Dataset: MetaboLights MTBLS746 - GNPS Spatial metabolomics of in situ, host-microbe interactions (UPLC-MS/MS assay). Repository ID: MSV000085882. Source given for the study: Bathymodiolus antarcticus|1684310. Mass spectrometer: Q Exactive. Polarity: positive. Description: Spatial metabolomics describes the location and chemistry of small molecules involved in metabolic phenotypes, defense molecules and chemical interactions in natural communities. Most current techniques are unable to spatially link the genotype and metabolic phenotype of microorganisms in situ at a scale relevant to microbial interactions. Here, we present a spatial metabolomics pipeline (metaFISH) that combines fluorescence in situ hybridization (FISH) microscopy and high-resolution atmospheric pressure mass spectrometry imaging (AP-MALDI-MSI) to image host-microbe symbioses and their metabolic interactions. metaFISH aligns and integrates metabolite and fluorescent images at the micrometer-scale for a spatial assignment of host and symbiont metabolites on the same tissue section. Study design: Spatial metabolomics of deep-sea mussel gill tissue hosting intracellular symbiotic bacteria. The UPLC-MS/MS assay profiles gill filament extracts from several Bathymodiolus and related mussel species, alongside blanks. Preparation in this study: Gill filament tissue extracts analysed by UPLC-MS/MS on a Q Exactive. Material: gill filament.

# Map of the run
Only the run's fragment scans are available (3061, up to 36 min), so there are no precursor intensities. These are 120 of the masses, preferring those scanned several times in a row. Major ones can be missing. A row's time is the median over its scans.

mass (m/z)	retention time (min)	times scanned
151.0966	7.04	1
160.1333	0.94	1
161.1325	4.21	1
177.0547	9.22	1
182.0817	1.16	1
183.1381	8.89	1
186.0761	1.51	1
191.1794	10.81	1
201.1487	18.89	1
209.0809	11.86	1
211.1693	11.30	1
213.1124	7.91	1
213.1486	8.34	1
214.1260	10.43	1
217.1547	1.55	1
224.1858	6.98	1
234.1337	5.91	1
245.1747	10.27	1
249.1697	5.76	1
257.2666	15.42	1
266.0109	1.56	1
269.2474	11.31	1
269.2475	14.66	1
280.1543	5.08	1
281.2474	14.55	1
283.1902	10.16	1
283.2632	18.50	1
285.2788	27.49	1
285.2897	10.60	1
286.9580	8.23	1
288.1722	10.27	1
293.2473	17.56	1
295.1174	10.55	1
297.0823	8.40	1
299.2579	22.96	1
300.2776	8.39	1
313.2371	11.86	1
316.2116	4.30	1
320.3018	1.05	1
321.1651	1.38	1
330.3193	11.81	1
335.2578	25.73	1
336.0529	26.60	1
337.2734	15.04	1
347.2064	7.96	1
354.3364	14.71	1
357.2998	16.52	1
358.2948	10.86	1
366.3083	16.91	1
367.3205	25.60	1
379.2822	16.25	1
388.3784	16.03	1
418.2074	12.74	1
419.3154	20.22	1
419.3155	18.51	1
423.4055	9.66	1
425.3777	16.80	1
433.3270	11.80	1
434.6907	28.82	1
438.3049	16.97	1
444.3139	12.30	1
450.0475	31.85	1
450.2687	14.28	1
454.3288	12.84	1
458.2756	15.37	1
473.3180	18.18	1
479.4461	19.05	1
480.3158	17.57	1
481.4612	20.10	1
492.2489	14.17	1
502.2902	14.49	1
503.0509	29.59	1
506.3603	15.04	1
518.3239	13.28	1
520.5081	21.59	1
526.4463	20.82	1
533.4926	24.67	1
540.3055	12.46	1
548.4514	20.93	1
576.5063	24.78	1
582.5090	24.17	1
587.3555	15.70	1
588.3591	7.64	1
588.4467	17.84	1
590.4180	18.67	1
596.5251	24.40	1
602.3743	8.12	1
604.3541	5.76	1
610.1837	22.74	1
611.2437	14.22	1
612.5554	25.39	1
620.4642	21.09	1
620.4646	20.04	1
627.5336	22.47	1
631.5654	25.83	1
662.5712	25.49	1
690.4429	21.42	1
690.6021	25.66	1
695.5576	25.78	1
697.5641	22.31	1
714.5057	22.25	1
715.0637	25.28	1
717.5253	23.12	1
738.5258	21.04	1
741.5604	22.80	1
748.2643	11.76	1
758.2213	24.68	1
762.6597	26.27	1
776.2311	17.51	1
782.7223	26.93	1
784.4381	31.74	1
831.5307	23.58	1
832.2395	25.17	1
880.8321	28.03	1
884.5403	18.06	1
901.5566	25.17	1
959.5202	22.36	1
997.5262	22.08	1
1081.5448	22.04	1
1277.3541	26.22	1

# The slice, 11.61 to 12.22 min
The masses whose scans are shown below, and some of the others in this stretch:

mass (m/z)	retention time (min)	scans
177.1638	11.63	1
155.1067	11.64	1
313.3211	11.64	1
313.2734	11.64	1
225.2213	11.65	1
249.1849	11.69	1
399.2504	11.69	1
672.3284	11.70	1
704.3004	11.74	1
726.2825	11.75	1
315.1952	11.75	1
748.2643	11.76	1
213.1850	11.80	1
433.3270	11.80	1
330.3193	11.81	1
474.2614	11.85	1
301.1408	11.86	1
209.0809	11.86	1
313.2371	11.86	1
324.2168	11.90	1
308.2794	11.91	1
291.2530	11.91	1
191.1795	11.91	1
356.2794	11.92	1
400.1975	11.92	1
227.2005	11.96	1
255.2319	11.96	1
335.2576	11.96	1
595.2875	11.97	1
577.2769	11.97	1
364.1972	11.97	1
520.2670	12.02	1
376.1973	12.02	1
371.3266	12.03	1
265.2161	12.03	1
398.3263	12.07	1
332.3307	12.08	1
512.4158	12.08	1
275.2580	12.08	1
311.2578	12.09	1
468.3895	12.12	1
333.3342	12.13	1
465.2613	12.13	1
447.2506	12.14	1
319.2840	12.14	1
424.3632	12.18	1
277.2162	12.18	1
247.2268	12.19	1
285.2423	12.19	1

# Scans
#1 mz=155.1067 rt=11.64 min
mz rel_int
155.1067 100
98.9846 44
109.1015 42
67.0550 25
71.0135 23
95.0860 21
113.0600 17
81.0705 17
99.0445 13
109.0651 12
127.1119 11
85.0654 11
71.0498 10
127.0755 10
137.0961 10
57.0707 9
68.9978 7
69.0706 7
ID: C9H15O2+; most likely C9H14O2 as [M+H]+. No structure assigned. Estimated probability 0.87.
Assigned peaks:
57.0707 = C4H9+
67.0550 = C5H7+
68.9978 = C3HO2+
69.0706 = C5H9+
71.0135 = C3H3O2+
71.0498 = C4H7O+
81.0705 = C6H9+
85.0654 = C5H9O+
95.0860 = C7H11+
99.0445 = C5H7O2+
109.0651 = C7H9O+
109.1015 = C8H13+
113.0600 = C6H9O2+
127.0755 = C7H11O2+
127.1119 = C8H15O+
137.0961 = C9H13O+
155.1067 = C9H15O2+ (precursor)

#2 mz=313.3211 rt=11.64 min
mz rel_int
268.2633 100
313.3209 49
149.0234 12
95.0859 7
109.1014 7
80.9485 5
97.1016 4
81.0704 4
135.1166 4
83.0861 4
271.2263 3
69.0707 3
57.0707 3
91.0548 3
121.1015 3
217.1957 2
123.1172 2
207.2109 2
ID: [M+H]+ of C19H40N2O; a weak lead is N-[3-(dimethylamino)propyl]tetradecanamide, CCCCCCCCCCCCCC(=O)NCCCN(C)C or something close to it. Estimated probability 0.65.
Assigned peaks:
95.0859 = C7H11+
97.1016 = C7H13+
109.1014 = C8H13+
268.2633 = C17H34NO+
313.3209 = C19H41N2O+ (precursor)

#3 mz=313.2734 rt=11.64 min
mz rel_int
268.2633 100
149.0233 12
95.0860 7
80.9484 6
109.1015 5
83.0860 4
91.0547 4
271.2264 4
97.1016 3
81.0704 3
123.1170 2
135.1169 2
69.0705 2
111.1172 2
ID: Composition C19H37O3+; not identified further. Some main peaks are unassigned, so the spectrum may be mixed.

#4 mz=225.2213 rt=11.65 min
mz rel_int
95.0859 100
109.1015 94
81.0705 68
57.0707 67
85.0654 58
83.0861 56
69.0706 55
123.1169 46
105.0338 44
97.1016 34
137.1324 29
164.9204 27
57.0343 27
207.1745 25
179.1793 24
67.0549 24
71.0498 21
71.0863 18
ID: Composition C15H29O+; not identified further. Estimated probability 1.00.
Chance of each structure:
pentadec-2-en-4-one, CC=CC(=O)CCCCCCCCCCC as [M+H]+, p=0.08
2-hydroxypentadecan-4-one, CCCCCCCCCCCC(=O)CC(C)O as [M+H-H2O]+, p=0.04
1-hydroxypentadecan-4-one, CCCCCCCCCCCC(=O)CCCO as [M+H-H2O]+, p=0.03
pentadec-3-en-2-one, CCCCCCCCCCCC=CC(C)=O as [M+H]+, p=0.03
something else, p=0.82
Assigned peaks:
57.0343 = C3H5O+
57.0707 = C4H9+
67.0549 = C5H7+
69.0706 = C5H9+
71.0498 = C4H7O+
71.0863 = C5H11+
81.0705 = C6H9+
83.0861 = C6H11+
85.0654 = C5H9O+
95.0859 = C7H11+
97.1016 = C7H13+
109.1015 = C8H13+
123.1169 = C9H15+
137.1324 = C10H17+
179.1793 = C13H23+

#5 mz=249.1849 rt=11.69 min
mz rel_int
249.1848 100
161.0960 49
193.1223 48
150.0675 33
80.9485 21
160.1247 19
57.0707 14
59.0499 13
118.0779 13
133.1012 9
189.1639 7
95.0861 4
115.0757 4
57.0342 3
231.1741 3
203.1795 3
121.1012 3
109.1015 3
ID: Composition C16H25O2+; not identified further. Estimated probability 0.99.
Assigned peaks:
57.0342 = C3H5O+
57.0707 = C4H9+
59.0499 = C3H7O+
95.0861 = C7H11+
109.1015 = C8H13+
115.0757 = C6H11O2+
118.0779 = C9H10+•
121.1012 = C9H13+
133.1012 = C10H13+
150.0675 = C9H10O2+•
160.1247 = C12H16+•
161.0960 = C11H13O+
189.1639 = C14H21+
193.1223 = C12H17O2+
203.1795 = C15H23+
231.1741 = C16H23O+
249.1848 = C16H25O2+ (precursor)

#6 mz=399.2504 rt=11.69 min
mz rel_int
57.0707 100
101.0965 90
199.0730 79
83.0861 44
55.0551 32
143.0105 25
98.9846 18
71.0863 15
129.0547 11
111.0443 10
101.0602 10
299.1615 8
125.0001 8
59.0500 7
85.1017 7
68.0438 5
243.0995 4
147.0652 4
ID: [M+H]+ of Tri(butoxyethyl)phosphate (C18H39O7P); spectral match. CCCCOCCOP(=O)(OCCOCCCC)OCCOCCCC.
Assigned peaks:
55.0551 = C4H7+
57.0707 = C4H9+
59.0500 = C3H7O+
83.0861 = C6H11+
98.9846 = H4O4P+
101.0965 = C6H13O+
125.0001 = C2H6O4P+
143.0105 = C2H8O5P+
199.0730 = C6H16O5P+
243.0995 = C8H20O6P+

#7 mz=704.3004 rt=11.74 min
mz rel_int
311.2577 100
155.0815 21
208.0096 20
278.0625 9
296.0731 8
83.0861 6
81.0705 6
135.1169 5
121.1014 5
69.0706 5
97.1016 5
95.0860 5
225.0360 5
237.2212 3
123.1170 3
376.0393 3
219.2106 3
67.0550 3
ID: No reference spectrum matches. No confident formula. Small ions: 135.1169 C10H15+, 121.1014 C9H13+, 97.1016 C7H13+, 83.0861 C6H11+, 81.0705 C6H9+, 69.0706 C5H9+.

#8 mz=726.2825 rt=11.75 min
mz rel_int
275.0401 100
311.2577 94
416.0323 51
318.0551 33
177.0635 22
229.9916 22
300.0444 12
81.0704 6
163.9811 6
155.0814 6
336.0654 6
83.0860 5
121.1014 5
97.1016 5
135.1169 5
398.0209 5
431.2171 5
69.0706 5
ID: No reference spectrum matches. No confident formula. Small ions: 121.1014 C9H13+, 97.1016 C7H13+, 83.0860 C6H11+, 81.0704 C6H9+.

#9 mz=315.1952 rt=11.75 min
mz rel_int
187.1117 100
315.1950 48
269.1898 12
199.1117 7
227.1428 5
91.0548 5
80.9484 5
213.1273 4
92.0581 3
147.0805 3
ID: 1,4a-dimethyl-9-oxo-7-propan-2-yl-3,4,10,10a-tetrahydro-2H-phenanthrene-1-carboxylic acid, C20H26O3, [M+H]+, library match (level 2). SMILES C1(C)(C(=O)O)CCCC2(C)c3ccc(C(C)C)cc3C(=O)CC12. Belongs to Lipids and lipid-like molecules / Prenol lipids.
Assigned peaks:
147.0805 = C10H11O+
187.1117 = C13H15O+
199.1117 = C14H15O+
213.1273 = C15H17O+
227.1428 = C16H19O+
315.1950 = C20H27O3+ (precursor)

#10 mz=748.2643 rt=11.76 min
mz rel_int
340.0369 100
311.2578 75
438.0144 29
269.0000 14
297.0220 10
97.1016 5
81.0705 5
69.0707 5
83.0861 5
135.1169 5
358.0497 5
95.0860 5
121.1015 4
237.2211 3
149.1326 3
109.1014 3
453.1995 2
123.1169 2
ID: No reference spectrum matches. No confident formula. Small ions: 135.1169 C10H15+, 97.1016 C7H13+, 83.0861 C6H11+, 81.0705 C6H9+, 69.0707 C5H9+.

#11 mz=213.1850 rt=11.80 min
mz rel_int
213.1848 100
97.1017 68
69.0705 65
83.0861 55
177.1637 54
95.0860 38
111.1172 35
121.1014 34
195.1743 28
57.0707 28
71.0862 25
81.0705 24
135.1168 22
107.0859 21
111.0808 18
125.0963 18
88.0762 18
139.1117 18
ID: Composition C13H25O2+; not identified further. Estimated probability 1.00.
Chance of each structure:
13-Hydroxytridecanoic acid, O=C(O)CCCCCCCCCCCCO as [M+H-H2O]+, p=0.04
delta-Tridecalactone, CCCCCCCCC1CCCC(=O)O1 as [M+H]+, p=0.04
8-hydroxytridecanoic acid, CCCCCC(O)CCCCCCC(=O)O as [M+H-H2O]+, p=0.03
something else, p=0.89
Assigned peaks:
57.0707 = C4H9+
69.0705 = C5H9+
71.0862 = C5H11+
81.0705 = C6H9+
83.0861 = C6H11+
95.0860 = C7H11+
97.1017 = C7H13+
107.0859 = C8H11+
111.0808 = C7H11O+
111.1172 = C8H15+
125.0963 = C8H13O+
135.1168 = C10H15+
139.1117 = C9H15O+
177.1637 = C13H21+
195.1743 = C13H23O+
213.1848 = C13H25O2+ (precursor)

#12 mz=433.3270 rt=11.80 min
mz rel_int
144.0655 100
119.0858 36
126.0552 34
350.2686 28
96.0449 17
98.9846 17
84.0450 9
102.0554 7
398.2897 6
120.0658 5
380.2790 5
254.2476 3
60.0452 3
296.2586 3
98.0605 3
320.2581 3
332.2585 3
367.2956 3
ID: Tentative composition C22H45N2O6+. Estimated probability 0.84.
Assigned peaks:
84.0450 = C4H6NO+
96.0449 = C5H6NO+
102.0554 = C4H8NO2+
119.0858 = C9H11+
120.0658 = C4H10NO3+
126.0552 = C6H8NO2+
144.0655 = C6H10NO3+

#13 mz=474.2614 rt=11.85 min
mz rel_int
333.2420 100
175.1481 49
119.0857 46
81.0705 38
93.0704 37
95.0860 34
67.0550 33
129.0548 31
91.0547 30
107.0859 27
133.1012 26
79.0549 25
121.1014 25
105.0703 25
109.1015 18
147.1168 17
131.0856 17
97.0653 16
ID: lysophosphatidylethanolamine; LPE 18:4; C23H40NO7P; [M+H]+.
Assigned peaks:
67.0550 = C5H7+
79.0549 = C6H7+
81.0705 = C6H9+
91.0547 = C7H7+
93.0704 = C7H9+
95.0860 = C7H11+
97.0653 = C6H9O+
105.0703 = C8H9+
107.0859 = C8H11+
109.1015 = C8H13+
119.0857 = C9H11+
121.1014 = C9H13+
129.0548 = C6H9O3+
131.0856 = C10H11+
133.1012 = C10H13+
147.1168 = C11H15+
175.1481 = C13H19+

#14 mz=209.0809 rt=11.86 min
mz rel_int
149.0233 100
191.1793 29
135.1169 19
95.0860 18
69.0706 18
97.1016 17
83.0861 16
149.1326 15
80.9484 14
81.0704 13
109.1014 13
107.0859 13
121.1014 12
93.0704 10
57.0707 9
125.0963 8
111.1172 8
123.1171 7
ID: C11H13O4+; most likely C11H12O4 as [M+H]+. No structure assigned. Estimated probability 0.94.
Assigned peaks:
57.0707 = C4H9+
69.0706 = C5H9+
81.0704 = C6H9+
93.0704 = C7H9+
95.0860 = C7H11+
107.0859 = C8H11+
109.1014 = C8H13+
121.1014 = C9H13+
125.0963 = C8H13O+
149.0233 = C8H5O3+

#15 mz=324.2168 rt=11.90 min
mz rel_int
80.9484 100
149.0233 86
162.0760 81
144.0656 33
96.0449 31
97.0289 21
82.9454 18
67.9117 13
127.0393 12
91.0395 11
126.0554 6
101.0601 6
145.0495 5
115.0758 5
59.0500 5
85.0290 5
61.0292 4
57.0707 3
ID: Tentative composition C18H30NO4+. The call may need more than this one scan. Estimated probability 0.68.
Assigned peaks:
59.0500 = C3H7O+
85.0290 = C4H5O2+
91.0395 = C3H7O3+
97.0289 = C5H5O2+
101.0601 = C5H9O2+
115.0758 = C6H11O2+
127.0393 = C6H7O3+
145.0495 = C6H9O4+
149.0233 = C8H5O3+
162.0760 = C6H12NO4+

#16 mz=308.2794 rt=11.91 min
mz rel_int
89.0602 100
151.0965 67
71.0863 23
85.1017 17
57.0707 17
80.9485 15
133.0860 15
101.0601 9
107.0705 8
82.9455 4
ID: [M+NH4]+ of C16H34O4; a weak lead is 2-[2-(2-decoxyethoxy)ethoxy]ethanol, CCCCCCCCCCOCCOCCOCCO or something close to it. Estimated probability 0.51. Likely class: Organooxygen compounds.
Chance of each structure for C16H34O4 [M+NH4]+:
2-[2-(2-decoxyethoxy)ethoxy]ethanol, CCCCCCCCCCOCCOCCOCCO, p=0.39
2-[2-(2-decan-2-yloxyethoxy)ethoxy]ethanol, CCCCCCCCC(C)OCCOCCOCCO, p=0.18
something else, p=0.43
Assigned peaks:
57.0707 = C4H9+
71.0863 = C5H11+
85.1017 = C6H13+
101.0601 = C5H9O2+
107.0705 = C4H11O3+
151.0965 = C6H15O4+

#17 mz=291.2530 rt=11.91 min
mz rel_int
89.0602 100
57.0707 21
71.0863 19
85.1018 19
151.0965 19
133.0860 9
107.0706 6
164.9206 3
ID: Appears at about the same time as scan 16, and together they fit one molecule, C16H34O4, as [M+NH4]+ there and [M+H]+ here. [M+H]+ of C16H34O4; a weak lead is 2-[2-(2-decoxyethoxy)ethoxy]ethanol, CCCCCCCCCCOCCOCCOCCO or something close to it. Estimated probability 0.54. Likely class: Organooxygen compounds.
Assigned peaks:
57.0707 = C4H9+
71.0863 = C5H11+
85.1018 = C6H13+
107.0706 = C4H11O3+
151.0965 = C6H15O4+

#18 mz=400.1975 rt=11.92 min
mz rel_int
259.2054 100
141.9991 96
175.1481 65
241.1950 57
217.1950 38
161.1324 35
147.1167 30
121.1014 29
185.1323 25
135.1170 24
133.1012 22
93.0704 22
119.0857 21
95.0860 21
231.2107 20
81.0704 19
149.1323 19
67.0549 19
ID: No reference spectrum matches. Ranked ion formulas (unconfirmed): C19H30NO8+, score 0.37. Small ions: 161.1324 C12H17+, 147.1167 C11H15+, 135.1170 C10H15+, 133.1012 C10H13+, 121.1014 C9H13+, 119.0857 C9H11+, 95.0860 C7H11+, 93.0704 C7H9+, 81.0704 C6H9+, 67.0549 C5H7+.

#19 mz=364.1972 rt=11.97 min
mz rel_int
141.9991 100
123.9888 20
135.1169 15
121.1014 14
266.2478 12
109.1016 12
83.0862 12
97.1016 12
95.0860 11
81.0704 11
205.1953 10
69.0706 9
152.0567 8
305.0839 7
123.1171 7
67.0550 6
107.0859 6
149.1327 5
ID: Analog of FA 15:1 amide of taurine; mass difference +15.9772, +S -O. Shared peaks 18, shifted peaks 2. So [M+H]+ of C17H33NO3S2. The formula is firmer than the structure.
Assigned peaks:
67.0550 = C5H7+
69.0706 = C5H9+
81.0704 = C6H9+
83.0862 = C6H11+
95.0860 = C7H11+
97.1016 = C7H13+
107.0859 = C8H11+
109.1016 = C8H13+
121.1014 = C9H13+
123.1171 = C9H15+
123.9888 = C2H6NOS2+
135.1169 = C10H15+
141.9991 = C2H8NO2S2+
149.1327 = C11H17+

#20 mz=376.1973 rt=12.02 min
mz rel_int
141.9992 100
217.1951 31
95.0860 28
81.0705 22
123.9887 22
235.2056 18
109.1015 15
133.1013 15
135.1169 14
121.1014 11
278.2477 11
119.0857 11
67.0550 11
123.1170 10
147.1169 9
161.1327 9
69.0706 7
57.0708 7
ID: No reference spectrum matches. No confident formula. Small ions: 161.1327 C12H17+, 147.1169 C11H15+, 135.1169 C10H15+, 133.1013 C10H13+, 123.1170 C9H15+, 121.1014 C9H13+, 119.0857 C9H11+, 109.1015 C8H13+, 95.0860 C7H11+, 81.0705 C6H9+, 69.0706 C5H9+, 67.0550 C5H7+.

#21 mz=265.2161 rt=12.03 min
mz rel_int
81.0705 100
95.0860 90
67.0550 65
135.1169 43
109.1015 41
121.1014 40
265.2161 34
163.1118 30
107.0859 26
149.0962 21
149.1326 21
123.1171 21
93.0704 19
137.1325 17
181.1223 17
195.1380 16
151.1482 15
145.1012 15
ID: Composition C17H29O2+; not identified further. Estimated probability 1.00.
Assigned peaks:
67.0550 = C5H7+
81.0705 = C6H9+
93.0704 = C7H9+
95.0860 = C7H11+
107.0859 = C8H11+
109.1015 = C8H13+
121.1014 = C9H13+
123.1171 = C9H15+
135.1169 = C10H15+
137.1325 = C10H17+
145.1012 = C11H13+
149.0962 = C10H13O+
149.1326 = C11H17+
151.1482 = C11H19+
163.1118 = C11H15O+
181.1223 = C11H17O2+
195.1380 = C12H19O2+
265.2161 = C17H29O2+ (precursor)

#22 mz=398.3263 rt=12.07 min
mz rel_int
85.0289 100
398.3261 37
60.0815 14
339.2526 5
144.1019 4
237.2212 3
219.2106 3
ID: Composition C23H44NO4+; not identified further. Estimated probability 1.00. Likely class: Fatty Acyls.
Assigned peaks:
60.0815 = C3H10N+
85.0289 = C4H5O2+
398.3261 = C23H44NO4+ (precursor)

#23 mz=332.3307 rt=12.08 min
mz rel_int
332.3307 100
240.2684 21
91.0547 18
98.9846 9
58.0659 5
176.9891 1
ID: [M]+ of C23H42N: Benzyl-dimethyl-tetradecylammonium, CCCCCCCCCCCCCC[N+](C)(C)Cc1ccccc1, or an isomer much like it. Estimated probability 0.97. Likely class: Benzene and substituted derivatives.
Assigned peaks:
58.0659 = C3H8N+
91.0547 = C7H7+
240.2684 = C16H34N+
332.3307 = C23H42N+ (precursor)

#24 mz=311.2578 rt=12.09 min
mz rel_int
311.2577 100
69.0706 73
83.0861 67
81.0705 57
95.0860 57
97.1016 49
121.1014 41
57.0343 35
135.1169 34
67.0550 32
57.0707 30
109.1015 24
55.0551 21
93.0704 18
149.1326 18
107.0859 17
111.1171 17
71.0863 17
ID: Composition C19H35O3+; not identified further. Estimated probability 1.00. Likely class: Glycerolipids.
Assigned peaks:
55.0551 = C4H7+
57.0343 = C3H5O+
57.0707 = C4H9+
67.0550 = C5H7+
69.0706 = C5H9+
71.0863 = C5H11+
81.0705 = C6H9+
83.0861 = C6H11+
93.0704 = C7H9+
95.0860 = C7H11+
97.1016 = C7H13+
107.0859 = C8H11+
109.1015 = C8H13+
111.1171 = C8H15+
121.1014 = C9H13+
135.1169 = C10H15+
149.1326 = C11H17+
311.2577 = C19H35O3+ (precursor)

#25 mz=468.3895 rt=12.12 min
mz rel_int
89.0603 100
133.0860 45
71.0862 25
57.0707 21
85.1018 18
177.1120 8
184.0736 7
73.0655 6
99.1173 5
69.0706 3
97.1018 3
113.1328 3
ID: [M+NH4]+ of C24H50O7; a weak lead is Hexaethylene glycol monododecyl ether, CCCCCCCCCCCCOCCOCCOCCOCCOCCOCCO or something close to it. Estimated probability 0.53. Likely class: Organooxygen compounds.
Chance of each structure for C24H50O7 [M+NH4]+:
Hexaethylene glycol monododecyl ether, CCCCCCCCCCCCOCCOCCOCCOCCOCCOCCO, p=0.46
something else, p=0.54
Assigned peaks:
57.0707 = C4H9+
71.0862 = C5H11+
73.0655 = C4H9O+
85.1018 = C6H13+
99.1173 = C7H15+

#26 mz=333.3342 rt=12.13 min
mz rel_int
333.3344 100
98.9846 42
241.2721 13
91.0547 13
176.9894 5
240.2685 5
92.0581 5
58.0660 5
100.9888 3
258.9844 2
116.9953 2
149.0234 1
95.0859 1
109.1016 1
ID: Composition C23H42N+; not identified further. The selected precursor is its M+1 isotope peak.

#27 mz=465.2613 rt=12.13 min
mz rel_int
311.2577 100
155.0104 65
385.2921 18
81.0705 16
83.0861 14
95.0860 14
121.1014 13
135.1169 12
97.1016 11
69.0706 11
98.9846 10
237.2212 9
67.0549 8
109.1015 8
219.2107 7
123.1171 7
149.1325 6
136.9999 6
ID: Tentative composition C22H42O8P+. Estimated probability 0.81.
Assigned peaks:
67.0549 = C5H7+
69.0706 = C5H9+
81.0705 = C6H9+
83.0861 = C6H11+
95.0860 = C7H11+
97.1016 = C7H13+
98.9846 = H4O4P+
109.1015 = C8H13+
121.1014 = C9H13+
123.1171 = C9H15+
135.1169 = C10H15+
136.9999 = C3H6O4P+
149.1325 = C11H17+
155.0104 = C3H8O5P+
219.2107 = C16H27+
237.2212 = C16H29O+

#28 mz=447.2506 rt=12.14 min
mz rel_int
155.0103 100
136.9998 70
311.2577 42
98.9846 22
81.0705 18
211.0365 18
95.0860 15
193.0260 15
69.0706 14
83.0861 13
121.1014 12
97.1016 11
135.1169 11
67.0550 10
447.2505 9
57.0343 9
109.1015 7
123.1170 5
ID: Tentative composition C22H40O7P+. This ion alone may not settle the call. Estimated probability 0.79.
Assigned peaks:
57.0343 = C3H5O+
67.0550 = C5H7+
69.0706 = C5H9+
81.0705 = C6H9+
83.0861 = C6H11+
95.0860 = C7H11+
97.1016 = C7H13+
98.9846 = H4O4P+
109.1015 = C8H13+
121.1014 = C9H13+
123.1170 = C9H15+
135.1169 = C10H15+
136.9998 = C3H6O4P+
155.0103 = C3H8O5P+
193.0260 = C6H10O5P+
211.0365 = C6H12O6P+
447.2505 = C22H40O7P+ (precursor)

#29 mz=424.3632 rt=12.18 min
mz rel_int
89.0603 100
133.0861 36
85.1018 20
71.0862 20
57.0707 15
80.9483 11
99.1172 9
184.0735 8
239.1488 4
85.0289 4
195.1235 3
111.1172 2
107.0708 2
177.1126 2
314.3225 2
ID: [M+NH4]+ of C22H46O6: Laureth-5, CCCCCCCCCCCCOCCOCCOCCOCCOCCO, or an isomer much like it. Estimated probability 0.91. Likely class: Organooxygen compounds.
Chance of each structure for C22H46O6 [M+NH4]+:
Laureth-5, CCCCCCCCCCCCOCCOCCOCCOCCOCCO, p=0.34
CCCCCC(C)CCCCCOCCOCCOCCOCCOCCO, p=0.07
CCCCCCCCC(C)CCOCCOCCOCCOCCOCCO, p=0.06
CCCCCCC(C)CCCCOCCOCCOCCOCCOCCO, p=0.03
something else, p=0.50
Assigned peaks:
57.0707 = C4H9+
71.0862 = C5H11+
85.1018 = C6H13+
99.1172 = C7H15+
239.1488 = C10H23O6+

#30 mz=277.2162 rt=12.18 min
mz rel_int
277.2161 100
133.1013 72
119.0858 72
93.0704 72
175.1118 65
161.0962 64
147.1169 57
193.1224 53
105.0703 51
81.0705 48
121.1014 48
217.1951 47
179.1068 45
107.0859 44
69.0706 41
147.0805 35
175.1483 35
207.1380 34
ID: Composition C18H29O2+; not identified further. Estimated probability 1.00.
Assigned peaks:
69.0706 = C5H9+
81.0705 = C6H9+
93.0704 = C7H9+
105.0703 = C8H9+
107.0859 = C8H11+
119.0858 = C9H11+
121.1014 = C9H13+
133.1013 = C10H13+
147.0805 = C10H11O+
147.1169 = C11H15+
161.0962 = C11H13O+
175.1118 = C12H15O+
175.1483 = C13H19+
179.1068 = C11H15O2+
193.1224 = C12H17O2+
207.1380 = C13H19O2+
217.1951 = C16H25+
277.2161 = C18H29O2+ (precursor)

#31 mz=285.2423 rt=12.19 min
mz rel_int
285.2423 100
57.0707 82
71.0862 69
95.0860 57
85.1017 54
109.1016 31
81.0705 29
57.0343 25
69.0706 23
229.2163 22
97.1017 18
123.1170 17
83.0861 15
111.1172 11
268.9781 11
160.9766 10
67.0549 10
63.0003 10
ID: C17H33O3+; most likely C17H34O4 as [M+H-H2O]+. No structure assigned. Estimated probability 0.85. Likely class: Glycerolipids.
Assigned peaks:
57.0343 = C3H5O+
57.0707 = C4H9+
67.0549 = C5H7+
69.0706 = C5H9+
71.0862 = C5H11+
81.0705 = C6H9+
83.0861 = C6H11+
85.1017 = C6H13+
95.0860 = C7H11+
97.1017 = C7H13+
109.1016 = C8H13+
111.1172 = C8H15+
123.1170 = C9H15+
229.2163 = C14H29O2+
285.2423 = C17H33O3+ (precursor)

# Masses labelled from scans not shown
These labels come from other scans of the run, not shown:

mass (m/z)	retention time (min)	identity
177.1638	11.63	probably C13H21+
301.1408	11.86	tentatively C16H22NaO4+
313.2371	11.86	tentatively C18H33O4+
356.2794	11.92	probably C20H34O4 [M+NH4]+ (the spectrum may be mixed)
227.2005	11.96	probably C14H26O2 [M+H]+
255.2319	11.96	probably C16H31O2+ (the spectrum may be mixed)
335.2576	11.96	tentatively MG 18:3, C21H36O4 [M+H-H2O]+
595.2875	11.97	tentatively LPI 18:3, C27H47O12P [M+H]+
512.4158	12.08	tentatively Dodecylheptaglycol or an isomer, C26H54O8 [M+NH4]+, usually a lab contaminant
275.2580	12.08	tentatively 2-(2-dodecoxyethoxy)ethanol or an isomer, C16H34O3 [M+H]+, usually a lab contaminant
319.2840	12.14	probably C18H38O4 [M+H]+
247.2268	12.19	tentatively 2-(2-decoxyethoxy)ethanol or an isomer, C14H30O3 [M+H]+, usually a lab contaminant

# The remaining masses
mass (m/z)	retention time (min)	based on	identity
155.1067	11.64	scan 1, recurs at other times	probably C9H14O2 [M+H]+ (perhaps background, or a peak's tail)
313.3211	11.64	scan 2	tentatively N-[3-(dimethylamino)propyl]tetradecanamide or an isomer, C19H40N2O [M+H]+, usually a lab contaminant
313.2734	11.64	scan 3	probably C19H37O3+ (the spectrum may be mixed)
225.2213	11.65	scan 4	C15H29O+
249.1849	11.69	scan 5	C16H25O2+
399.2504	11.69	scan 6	putatively Tri(butoxyethyl)phosphate, C18H39O7P [M+H]+, usually a lab contaminant
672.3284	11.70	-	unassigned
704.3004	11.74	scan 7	unassigned
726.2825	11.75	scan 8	unassigned
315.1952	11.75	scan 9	putatively 1,4a-dimethyl-9-oxo-7-propan-2-yl-3,4,10,10a-tetrahydro-2H-phenanthrene-1-carboxylic acid, C20H26O3 [M+H]+
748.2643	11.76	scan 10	unassigned
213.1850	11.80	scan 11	C13H25O2+
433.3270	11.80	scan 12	tentatively C22H45N2O6+
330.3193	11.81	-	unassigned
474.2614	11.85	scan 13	LPE 18:4, C23H40NO7P [M+H]+
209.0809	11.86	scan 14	probably C11H12O4 [M+H]+
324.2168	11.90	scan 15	tentatively C18H30NO4+
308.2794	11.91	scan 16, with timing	probably [M+NH4]+ of the molecule that gives 291.2530 (tentatively 2-[2-(2-decoxyethoxy)ethoxy]ethanol or an isomer), usually a lab contaminant
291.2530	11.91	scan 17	tentatively 2-[2-(2-decoxyethoxy)ethoxy]ethanol or an isomer, C16H34O4 [M+H]+, usually a lab contaminant
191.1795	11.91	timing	probably [M+H-2H2O]+ of the molecule that gives 227.2005 (C14H26O2)
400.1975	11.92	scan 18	unassigned
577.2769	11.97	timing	probably [M+H-H2O]+ of the molecule that gives 595.2875 (tentatively LPI 18:3)
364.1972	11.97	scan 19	probably C17H33NO3S2 [M+H]+
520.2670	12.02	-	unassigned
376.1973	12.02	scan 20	unassigned
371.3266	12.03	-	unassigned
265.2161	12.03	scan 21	C17H29O2+
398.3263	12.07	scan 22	C23H44NO4+
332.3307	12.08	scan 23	Benzyl-dimethyl-tetradecylammonium or an isomer, C23H42N [M]+, usually a lab contaminant
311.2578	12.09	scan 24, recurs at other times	C19H35O3+ (perhaps background, or a peak's tail)
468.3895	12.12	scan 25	tentatively Hexaethylene glycol monododecyl ether or an isomer, C24H50O7 [M+NH4]+, usually a lab contaminant
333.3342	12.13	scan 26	perhaps an isotope peak of C23H42N+
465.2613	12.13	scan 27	tentatively C22H42O8P+
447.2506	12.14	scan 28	tentatively C22H40O7P+
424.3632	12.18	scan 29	Laureth-5 or an isomer, C22H46O6 [M+NH4]+, usually a lab contaminant
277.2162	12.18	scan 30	C18H29O2+
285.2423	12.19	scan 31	probably C17H34O4 [M+H-H2O]+

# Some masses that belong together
- At 11.91 min, 2 masses probably come from one molecule, tentatively 2-[2-(2-decoxyethoxy)ethoxy]ethanol or an isomer (C16H34O4), usually a lab contaminant: 291.2530 [M+H]+ and 308.2794 [M+NH4]+.
- At 11.96 min, 2 masses probably come from one molecule, C14H26O2: 227.2005 [M+H]+ and 191.1795 [M+H-2H2O]+.
- At 11.97 min, 2 masses probably come from one molecule, tentatively LPI 18:3 (C27H47O12P): 595.2875 [M+H]+ and 577.2769 [M+H-H2O]+.